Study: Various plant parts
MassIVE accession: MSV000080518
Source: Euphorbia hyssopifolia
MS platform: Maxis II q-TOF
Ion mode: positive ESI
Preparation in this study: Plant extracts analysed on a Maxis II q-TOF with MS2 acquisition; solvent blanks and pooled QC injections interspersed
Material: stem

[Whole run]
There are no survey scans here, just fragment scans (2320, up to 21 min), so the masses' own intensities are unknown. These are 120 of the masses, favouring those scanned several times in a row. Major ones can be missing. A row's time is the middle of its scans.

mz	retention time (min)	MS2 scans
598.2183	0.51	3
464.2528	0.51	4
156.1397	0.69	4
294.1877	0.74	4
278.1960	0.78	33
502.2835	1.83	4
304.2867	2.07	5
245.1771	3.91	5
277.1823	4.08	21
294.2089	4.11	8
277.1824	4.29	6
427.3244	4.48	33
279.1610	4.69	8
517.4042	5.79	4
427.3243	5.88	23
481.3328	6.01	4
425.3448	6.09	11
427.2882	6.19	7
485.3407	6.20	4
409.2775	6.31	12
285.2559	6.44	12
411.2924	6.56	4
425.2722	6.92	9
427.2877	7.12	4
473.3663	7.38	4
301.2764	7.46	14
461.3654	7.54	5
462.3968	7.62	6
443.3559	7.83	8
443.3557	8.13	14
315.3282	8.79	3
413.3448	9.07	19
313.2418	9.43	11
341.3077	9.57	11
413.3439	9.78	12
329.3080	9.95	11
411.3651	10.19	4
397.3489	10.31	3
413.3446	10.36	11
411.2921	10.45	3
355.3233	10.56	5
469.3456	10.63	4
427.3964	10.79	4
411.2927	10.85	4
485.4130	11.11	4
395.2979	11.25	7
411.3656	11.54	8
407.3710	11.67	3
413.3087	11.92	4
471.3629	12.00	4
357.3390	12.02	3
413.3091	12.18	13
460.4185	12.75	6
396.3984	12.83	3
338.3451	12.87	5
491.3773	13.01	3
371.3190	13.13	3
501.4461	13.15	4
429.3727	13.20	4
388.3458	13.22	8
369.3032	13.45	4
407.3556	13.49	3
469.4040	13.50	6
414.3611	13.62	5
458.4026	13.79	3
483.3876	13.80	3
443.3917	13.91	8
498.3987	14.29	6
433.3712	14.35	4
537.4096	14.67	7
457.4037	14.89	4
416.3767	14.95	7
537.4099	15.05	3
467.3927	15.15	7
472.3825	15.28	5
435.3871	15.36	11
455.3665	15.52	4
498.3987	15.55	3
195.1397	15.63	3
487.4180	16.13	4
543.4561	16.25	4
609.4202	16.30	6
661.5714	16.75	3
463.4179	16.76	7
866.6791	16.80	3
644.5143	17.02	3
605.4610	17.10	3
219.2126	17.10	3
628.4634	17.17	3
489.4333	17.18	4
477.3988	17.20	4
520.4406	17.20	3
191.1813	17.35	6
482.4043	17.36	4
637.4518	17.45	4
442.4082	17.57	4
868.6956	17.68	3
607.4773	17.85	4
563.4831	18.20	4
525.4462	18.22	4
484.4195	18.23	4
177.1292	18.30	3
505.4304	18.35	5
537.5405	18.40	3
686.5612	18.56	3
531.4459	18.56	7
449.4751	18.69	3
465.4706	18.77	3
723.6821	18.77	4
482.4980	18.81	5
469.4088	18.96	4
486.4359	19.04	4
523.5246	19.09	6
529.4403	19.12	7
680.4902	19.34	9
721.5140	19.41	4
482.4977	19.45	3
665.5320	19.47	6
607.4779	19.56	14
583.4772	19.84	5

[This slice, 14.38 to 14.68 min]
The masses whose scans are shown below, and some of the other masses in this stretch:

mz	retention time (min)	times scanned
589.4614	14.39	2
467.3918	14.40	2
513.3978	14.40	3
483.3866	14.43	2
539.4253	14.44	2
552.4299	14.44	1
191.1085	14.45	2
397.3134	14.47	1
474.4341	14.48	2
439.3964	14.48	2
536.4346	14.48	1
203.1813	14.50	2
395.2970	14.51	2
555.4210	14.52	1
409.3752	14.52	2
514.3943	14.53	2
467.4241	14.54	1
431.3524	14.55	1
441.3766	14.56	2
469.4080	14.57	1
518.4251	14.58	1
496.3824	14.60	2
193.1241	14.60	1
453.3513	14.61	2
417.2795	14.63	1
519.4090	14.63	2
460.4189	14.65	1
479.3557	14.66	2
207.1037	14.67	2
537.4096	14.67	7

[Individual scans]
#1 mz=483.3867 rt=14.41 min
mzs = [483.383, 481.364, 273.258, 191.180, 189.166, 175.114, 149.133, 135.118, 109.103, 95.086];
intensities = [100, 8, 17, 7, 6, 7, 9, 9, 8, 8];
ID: Best ion formula, uncertain: C32H51O3+.

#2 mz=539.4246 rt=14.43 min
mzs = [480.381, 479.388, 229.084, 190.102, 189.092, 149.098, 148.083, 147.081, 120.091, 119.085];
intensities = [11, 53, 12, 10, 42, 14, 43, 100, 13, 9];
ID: By mass alone: 119.085 C9H11+.

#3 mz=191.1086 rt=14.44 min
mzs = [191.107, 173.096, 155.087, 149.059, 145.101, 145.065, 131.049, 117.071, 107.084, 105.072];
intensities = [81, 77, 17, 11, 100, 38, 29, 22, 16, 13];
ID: Best ion formula, uncertain: C12H15O2+. Possibly formed in the source. Estimated probability 0.50.
Peaks:
  117.071 C9H9+ (loss of C3H6O2)
  131.049 C9H7O+ (loss of C3H8O)
  145.065 C10H9O+ (loss of C2H6O)
  145.101 C11H13+ (loss of CH2O2)
  149.059 C9H9O2+ (loss of C3H6)
  173.096 C12H13O+ (loss of H2O)
  191.107 precursor

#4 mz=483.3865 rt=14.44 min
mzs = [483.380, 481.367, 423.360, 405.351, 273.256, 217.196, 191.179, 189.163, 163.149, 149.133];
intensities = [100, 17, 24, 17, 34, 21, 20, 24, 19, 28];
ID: No confident match or formula.

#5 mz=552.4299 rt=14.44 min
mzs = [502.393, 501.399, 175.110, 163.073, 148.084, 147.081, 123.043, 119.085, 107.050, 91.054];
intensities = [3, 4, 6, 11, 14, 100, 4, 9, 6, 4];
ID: Best ion formula, uncertain: C32H58NO6+. Estimated probability 0.58.
Peaks:
  119.085 C9H11+
  147.081 C10H11O+

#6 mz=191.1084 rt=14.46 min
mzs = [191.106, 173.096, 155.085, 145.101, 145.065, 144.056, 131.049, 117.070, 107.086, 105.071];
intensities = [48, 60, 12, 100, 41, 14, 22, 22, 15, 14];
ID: Likely formula C12H14O2 ([M+H]+, ion C12H15O2+). Estimated probability 0.84.
Chance of each structure for C12H14O2 [M+H]+:
  CCC=Cc1oc(O)c2c1CCC=C2: 0.12
  none of these: 0.88
Peaks:
  105.071 C8H9+ (loss of C4H6O2)
  107.086 C8H11+ (loss of C4H4O2)
  117.070 C9H9+ (loss of C3H6O2)
  131.049 C9H7O+ (loss of C3H8O)
  144.056 C10H8O+•
  145.065 C10H9O+ (loss of C2H6O)
  145.101 C11H13+ (loss of CH2O2)
  155.085 C12H11+ (loss of 2 H2O)
  173.096 C12H13O+ (loss of H2O)
  191.106 precursor

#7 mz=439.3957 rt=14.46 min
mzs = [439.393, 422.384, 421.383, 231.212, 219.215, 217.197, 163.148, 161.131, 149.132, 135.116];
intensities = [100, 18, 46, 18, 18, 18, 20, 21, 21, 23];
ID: Ion formula C31H51O+; adduct and structure open. Estimated probability 1.00. Class: Prenol lipids.
Peaks:
  231.212 C17H27+
  421.383 C31H49+ (loss of H2O)
  439.393 precursor

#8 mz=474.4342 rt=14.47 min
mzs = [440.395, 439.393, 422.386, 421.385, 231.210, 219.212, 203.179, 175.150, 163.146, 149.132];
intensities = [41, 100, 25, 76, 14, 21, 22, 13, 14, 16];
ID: Likely formula C31H52O2 ([M+NH4]+, ion C31H56NO2+). Estimated probability 0.99.
Peaks:
  231.210 C17H27+
  421.385 C31H49+ (loss of 2 H2O + NH3)
  439.393 C31H51O+ (loss of H2O + NH3)

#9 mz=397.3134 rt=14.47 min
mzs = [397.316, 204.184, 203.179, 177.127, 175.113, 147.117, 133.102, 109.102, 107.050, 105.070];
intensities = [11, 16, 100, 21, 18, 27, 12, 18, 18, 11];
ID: Best ion formula, uncertain: C27H41O2+. Possibly formed in the source. Estimated probability 0.60.
Peaks:
  105.070 C8H9+
  107.050 C7H7O+
  109.102 C8H13+
  133.102 C10H13+
  177.127 C12H17O+

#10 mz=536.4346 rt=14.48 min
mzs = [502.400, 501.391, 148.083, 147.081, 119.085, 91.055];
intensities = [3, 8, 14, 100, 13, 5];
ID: Likely formula C32H54O5 ([M+NH4]+, ion C32H58NO5+). Estimated probability 0.85.
Peaks:
  91.055 C7H7+
  119.085 C9H11+
  147.081 C10H11O+
  501.391 C32H53O4+ (loss of H2O + NH3)

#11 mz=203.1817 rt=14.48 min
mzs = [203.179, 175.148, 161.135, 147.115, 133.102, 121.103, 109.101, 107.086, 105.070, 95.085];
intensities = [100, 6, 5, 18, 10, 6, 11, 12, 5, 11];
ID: Ion formula C15H23+; adduct and structure open. Estimated probability 1.00.
Peaks:
  95.085 C7H11+
  105.070 C8H9+ (loss of C7H14)
  107.086 C8H11+ (loss of C7H12)
  109.101 C8H13+ (loss of C7H10)
  133.102 C10H13+ (loss of C5H10)
  175.148 C13H19+ (loss of C2H4)

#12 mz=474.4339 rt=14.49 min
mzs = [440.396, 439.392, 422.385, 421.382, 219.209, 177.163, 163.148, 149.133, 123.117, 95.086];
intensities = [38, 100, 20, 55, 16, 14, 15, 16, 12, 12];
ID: Likely formula C31H52O2 ([M+NH4]+, ion C31H56NO2+). Estimated probability 0.99.
Peaks:
  95.086 C7H11+
  177.163 C13H21+
  421.382 C31H49+ (loss of 2 H2O + NH3)
  439.392 C31H51O+ (loss of H2O + NH3)

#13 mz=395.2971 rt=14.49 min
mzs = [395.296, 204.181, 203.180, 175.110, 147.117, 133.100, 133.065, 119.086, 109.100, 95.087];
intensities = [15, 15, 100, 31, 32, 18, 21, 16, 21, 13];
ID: Best ion formula, uncertain: C27H39O2+. Another ion of the same compound would help confirm this. Estimated probability 0.69.
Peaks:
  109.100 C8H13+
  119.086 C9H11+
  133.065 C9H9O+
  395.296 precursor

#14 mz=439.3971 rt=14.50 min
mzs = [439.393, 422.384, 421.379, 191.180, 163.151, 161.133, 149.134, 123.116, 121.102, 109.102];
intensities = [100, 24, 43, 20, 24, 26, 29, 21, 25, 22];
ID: Comes out with scan 8, and together they fit one molecule, C31H52O2, as [M+NH4]+ there and [M+H-H2O]+ here. That would make the ion C31H51O+.

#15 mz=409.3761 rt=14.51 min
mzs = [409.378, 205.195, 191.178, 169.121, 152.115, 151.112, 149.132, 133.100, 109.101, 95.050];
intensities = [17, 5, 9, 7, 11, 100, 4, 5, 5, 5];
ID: By mass alone: 151.112 C10H15O+, 95.050 C6H7O+.

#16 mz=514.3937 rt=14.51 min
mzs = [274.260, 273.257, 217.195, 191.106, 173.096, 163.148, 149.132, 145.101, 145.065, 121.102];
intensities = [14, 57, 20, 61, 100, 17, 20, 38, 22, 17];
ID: Likely formula C32H48O4 ([M+NH4]+, ion C32H52NO4+). Estimated probability 0.87.
Peaks:
  145.065 C10H9O+
  145.101 C11H13+
  173.096 C12H13O+
  191.106 C12H15O2+
  217.195 C16H25+
  273.257 C20H33+

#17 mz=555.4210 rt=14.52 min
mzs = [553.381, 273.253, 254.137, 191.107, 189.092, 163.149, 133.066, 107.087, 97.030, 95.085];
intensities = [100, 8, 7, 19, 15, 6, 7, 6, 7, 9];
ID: Best ion formula, uncertain: C34H55N2O4+. Another ion of the same compound would help confirm this.

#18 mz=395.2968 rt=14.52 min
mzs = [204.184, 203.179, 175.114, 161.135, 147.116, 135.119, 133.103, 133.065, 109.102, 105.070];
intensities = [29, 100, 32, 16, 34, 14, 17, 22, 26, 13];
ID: By mass alone: 109.102 C8H13+, 105.070 C8H9+.

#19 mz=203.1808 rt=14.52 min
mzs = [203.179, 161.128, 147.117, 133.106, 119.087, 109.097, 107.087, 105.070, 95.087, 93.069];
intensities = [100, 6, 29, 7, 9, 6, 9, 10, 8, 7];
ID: Ion formula C15H23+; adduct and structure open. Possibly formed in the source.

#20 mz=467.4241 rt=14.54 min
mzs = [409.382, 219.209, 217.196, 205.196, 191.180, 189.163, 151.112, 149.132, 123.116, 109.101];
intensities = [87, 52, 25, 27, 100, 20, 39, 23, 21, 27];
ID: By mass alone: 151.112 C10H15O+, 109.101 C8H13+.

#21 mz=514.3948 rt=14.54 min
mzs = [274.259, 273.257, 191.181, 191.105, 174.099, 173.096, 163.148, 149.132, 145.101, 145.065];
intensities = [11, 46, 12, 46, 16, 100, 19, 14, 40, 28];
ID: Likely formula C32H48O4 ([M+NH4]+, ion C32H52NO4+). Estimated probability 0.87.
Peaks:
  145.065 C10H9O+
  145.101 C11H13+
  173.096 C12H13O+
  273.257 C20H33+

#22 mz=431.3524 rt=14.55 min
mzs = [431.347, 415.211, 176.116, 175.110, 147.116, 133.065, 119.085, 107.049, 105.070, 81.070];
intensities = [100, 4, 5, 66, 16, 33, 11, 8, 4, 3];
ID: By mass alone: 119.085 C9H11+, 105.070 C8H9+, 81.070 C6H9+.

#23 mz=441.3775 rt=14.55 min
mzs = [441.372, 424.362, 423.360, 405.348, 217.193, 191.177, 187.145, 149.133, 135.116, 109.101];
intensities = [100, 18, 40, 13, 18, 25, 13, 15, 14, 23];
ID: Ion formula C30H49O2+; adduct and structure open.

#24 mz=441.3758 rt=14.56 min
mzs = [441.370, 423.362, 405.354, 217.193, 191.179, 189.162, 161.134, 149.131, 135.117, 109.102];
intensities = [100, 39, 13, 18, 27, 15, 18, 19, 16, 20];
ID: Ion formula C30H49O2+; adduct and structure open.

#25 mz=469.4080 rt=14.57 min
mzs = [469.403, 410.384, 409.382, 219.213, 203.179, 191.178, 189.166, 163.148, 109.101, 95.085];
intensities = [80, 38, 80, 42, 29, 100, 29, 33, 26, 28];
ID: Likely formula C32H52O2 ([M+H]+, ion C32H53O2+).

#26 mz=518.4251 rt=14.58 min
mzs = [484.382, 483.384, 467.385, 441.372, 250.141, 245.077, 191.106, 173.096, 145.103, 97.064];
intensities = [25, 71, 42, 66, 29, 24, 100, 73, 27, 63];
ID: Best ion formula, uncertain: C32H56NO4+. Estimated probability 0.83.
Peaks:
  97.064 C6H9O+
  173.096 C12H13O+
  191.106 C12H15O2+
  441.372 C30H49O2+ (loss of C2H7NO2)
  483.384 C32H51O3+ (loss of H2O + NH3)

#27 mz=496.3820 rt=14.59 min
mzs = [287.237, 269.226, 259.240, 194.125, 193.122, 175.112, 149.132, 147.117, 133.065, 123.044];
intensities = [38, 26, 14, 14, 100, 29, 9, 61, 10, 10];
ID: Likely formula C32H46O3 ([M+NH4]+, ion C32H50NO3+). Estimated probability 0.79.
Peaks:
  123.044 C7H7O2+
  133.065 C9H9O+
  175.112 C12H15O+
  193.122 C12H17O2+
  269.226 C20H29+
  287.237 C20H31O+

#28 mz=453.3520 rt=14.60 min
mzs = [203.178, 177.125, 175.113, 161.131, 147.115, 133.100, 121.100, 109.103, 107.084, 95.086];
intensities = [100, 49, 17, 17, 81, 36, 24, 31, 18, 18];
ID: Best ion formula, uncertain: C29H45N2O2+. Another ion of the same compound would help confirm this. Much of the strong signal is not assigned to this ion.

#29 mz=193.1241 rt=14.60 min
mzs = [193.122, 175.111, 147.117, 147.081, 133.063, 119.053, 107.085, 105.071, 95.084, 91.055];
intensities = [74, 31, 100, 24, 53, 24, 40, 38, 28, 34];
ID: Ion formula C12H17O2+; adduct and structure open. Estimated probability 1.00.
Peaks:
  91.055 C7H7+
  105.071 C8H9+ (loss of C4H8O2)
  107.085 C8H11+ (loss of C4H6O2)
  147.081 C10H11O+ (loss of C2H6O)
  175.111 C12H15O+ (loss of H2O)
  193.122 precursor

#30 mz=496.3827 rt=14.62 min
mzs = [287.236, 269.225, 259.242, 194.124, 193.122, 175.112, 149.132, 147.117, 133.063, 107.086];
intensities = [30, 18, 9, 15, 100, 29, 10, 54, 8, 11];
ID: Likely formula C32H46O3 ([M+NH4]+, ion C32H50NO3+). Estimated probability 0.79.
Peaks:
  107.086 C8H11+
  175.112 C12H15O+
  193.122 C12H17O2+
  259.242 C19H31+
  269.225 C20H29+
  287.236 C20H31O+

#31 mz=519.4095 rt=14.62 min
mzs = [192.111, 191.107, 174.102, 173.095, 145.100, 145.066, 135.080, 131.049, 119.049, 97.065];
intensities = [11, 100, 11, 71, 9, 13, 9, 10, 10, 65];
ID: Best ion formula, uncertain: C32H55O5+. Estimated probability 0.62.
Peaks:
  97.065 C6H9O+
  119.049 C8H7O+
  131.049 C9H7O+
  135.080 C9H11O+
  145.066 C10H9O+
  173.095 C12H13O+
  191.107 C12H15O2+

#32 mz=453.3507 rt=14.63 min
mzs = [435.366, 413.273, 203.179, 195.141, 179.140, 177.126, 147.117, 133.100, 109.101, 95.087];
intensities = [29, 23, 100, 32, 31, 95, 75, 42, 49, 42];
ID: By mass alone: 133.100 C10H13+, 109.101 C8H13+.

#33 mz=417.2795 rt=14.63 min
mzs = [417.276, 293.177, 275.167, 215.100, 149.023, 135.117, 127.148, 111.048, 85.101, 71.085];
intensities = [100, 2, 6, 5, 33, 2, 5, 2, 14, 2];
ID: Best ion formula, uncertain: C27H38NaO2+. Another ion of the same compound would help confirm this.

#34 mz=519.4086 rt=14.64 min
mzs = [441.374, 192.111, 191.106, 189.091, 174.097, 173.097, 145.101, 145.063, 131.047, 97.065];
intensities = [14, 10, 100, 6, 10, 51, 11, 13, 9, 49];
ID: Best ion formula, uncertain: C32H55O5+. Estimated probability 0.62.
Peaks:
  97.065 C6H9O+
  145.101 C11H13+
  173.097 C12H13O+
  189.091 C12H13O2+
  191.106 C12H15O2+
  441.374 C30H49O2+ (loss of C2H6O3)

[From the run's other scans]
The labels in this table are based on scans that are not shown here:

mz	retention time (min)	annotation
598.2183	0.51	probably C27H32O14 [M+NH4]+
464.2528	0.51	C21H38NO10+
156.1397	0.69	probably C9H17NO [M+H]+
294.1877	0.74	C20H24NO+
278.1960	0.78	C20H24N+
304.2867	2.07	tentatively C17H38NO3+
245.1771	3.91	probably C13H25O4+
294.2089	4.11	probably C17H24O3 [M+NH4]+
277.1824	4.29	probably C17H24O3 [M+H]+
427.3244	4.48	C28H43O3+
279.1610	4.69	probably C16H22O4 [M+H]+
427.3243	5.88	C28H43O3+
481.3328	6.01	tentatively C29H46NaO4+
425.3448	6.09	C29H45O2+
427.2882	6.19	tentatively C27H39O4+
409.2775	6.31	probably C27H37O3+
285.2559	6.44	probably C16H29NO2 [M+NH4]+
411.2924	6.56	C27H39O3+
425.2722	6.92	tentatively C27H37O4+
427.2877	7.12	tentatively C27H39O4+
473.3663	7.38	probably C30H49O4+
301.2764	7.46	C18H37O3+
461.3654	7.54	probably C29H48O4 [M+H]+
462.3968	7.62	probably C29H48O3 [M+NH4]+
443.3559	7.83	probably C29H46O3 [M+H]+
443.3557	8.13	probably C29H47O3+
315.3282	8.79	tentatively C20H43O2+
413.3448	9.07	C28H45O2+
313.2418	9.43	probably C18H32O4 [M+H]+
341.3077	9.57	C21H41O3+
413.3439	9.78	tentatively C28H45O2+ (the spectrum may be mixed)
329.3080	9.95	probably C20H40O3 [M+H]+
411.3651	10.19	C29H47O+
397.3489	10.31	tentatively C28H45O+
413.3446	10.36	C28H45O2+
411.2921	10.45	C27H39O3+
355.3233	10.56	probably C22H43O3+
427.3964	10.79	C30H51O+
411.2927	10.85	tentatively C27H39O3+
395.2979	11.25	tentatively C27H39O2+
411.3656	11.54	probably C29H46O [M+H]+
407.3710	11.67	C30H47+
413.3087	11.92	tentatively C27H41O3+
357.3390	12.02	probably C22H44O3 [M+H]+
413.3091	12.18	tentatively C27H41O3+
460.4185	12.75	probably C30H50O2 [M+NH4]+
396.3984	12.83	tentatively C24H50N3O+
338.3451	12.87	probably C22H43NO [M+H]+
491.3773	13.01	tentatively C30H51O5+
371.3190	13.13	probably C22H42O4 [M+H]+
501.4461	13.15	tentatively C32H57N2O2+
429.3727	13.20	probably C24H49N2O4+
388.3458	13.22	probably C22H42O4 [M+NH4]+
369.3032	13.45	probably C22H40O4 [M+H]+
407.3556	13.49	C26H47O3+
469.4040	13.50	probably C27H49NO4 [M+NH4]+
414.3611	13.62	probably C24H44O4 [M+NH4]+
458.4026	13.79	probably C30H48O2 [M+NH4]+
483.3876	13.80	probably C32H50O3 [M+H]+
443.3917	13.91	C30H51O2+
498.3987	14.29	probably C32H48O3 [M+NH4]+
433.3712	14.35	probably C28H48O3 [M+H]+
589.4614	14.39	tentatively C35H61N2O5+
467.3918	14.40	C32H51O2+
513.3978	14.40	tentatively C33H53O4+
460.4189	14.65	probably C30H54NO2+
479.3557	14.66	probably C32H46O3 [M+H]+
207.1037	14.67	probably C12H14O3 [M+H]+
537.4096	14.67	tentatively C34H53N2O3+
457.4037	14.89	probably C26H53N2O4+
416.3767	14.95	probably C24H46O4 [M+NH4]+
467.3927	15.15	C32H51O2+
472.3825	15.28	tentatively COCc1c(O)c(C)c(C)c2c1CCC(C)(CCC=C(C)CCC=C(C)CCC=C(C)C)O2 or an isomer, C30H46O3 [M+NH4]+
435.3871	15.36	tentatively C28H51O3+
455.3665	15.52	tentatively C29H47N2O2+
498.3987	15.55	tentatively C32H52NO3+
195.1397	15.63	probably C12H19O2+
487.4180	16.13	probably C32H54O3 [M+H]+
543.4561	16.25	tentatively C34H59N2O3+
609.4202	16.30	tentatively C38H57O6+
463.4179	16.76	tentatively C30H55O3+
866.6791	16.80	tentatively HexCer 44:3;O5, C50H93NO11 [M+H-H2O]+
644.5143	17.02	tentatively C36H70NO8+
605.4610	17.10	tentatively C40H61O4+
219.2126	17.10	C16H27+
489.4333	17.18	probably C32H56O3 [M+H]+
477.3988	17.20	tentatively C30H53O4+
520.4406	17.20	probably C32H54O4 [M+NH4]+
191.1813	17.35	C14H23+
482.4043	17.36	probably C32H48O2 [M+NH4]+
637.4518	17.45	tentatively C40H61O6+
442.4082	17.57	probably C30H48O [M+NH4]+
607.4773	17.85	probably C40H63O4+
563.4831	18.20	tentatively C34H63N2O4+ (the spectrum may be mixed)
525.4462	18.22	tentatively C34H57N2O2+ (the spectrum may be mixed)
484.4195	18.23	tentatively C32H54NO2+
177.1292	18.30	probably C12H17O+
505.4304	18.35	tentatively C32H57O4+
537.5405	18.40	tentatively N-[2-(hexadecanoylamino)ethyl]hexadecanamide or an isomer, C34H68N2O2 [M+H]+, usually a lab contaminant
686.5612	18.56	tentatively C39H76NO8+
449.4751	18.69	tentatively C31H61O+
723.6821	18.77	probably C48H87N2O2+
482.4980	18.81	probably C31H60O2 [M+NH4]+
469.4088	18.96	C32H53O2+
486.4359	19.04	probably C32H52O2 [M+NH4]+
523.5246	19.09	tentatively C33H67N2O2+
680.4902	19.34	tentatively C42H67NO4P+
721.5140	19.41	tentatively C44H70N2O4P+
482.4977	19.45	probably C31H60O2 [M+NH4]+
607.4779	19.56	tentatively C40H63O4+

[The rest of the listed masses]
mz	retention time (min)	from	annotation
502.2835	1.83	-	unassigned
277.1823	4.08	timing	probably [M+H]+ of the molecule that gives 294.2089 (C17H24O3)
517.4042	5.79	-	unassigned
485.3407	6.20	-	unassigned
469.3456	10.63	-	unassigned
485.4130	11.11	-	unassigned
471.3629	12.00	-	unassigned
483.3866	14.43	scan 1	tentatively C32H51O3+
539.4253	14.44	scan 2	unassigned
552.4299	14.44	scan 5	tentatively C32H58NO6+
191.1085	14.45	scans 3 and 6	probably C12H14O2 [M+H]+
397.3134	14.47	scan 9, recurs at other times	tentatively C27H41O2+ (perhaps background, or a peak's tail)
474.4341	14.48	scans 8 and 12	probably C31H52O2 [M+NH4]+
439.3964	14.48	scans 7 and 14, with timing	probably [M+H-H2O]+ of the molecule that gives 474.4341 (C31H52O2)
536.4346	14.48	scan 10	probably C32H54O5 [M+NH4]+
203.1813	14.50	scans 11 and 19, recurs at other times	C15H23+ (perhaps background, or a peak's tail)
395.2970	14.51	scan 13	tentatively C27H39O2+
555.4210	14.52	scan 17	tentatively C34H55N2O4+
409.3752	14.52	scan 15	unassigned
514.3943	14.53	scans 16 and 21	probably C32H48O4 [M+NH4]+
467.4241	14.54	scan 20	unassigned
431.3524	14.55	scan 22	unassigned
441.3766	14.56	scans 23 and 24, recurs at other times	probably C30H49O2+ (perhaps background, or a peak's tail)
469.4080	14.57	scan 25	probably C32H52O2 [M+H]+
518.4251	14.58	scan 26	tentatively C32H56NO4+
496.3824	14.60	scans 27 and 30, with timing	probably [M+NH4]+ of the molecule that gives 479.3557 (C32H46O3)
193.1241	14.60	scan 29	C12H17O2+
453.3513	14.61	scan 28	tentatively C29H45N2O2+ (the spectrum may be mixed)
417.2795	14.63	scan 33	tentatively C27H38NaO2+
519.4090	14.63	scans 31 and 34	tentatively C32H55O5+
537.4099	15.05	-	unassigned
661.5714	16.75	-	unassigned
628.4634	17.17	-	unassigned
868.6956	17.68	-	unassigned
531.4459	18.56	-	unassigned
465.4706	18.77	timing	probably [M+H]+ of the molecule that gives 482.4980 (C31H60O2)
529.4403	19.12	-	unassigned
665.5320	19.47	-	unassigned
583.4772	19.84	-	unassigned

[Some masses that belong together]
- At 4.11 min, 2 masses probably come from one molecule, C17H24O3: 294.2089 [M+NH4]+ and 277.1823 [M+H]+.
- At 14.48 min, 2 masses probably come from one molecule, C31H52O2: 474.4341 [M+NH4]+ and 439.3964 [M+H-H2O]+.
- At 14.66 min, 2 masses probably come from one molecule, C32H46O3: 479.3557 [M+H]+ and 496.3824 [M+NH4]+.
- At 18.81 min, 2 masses probably come from one molecule, C31H60O2: 482.4980 [M+NH4]+ and 465.4706 [M+H]+.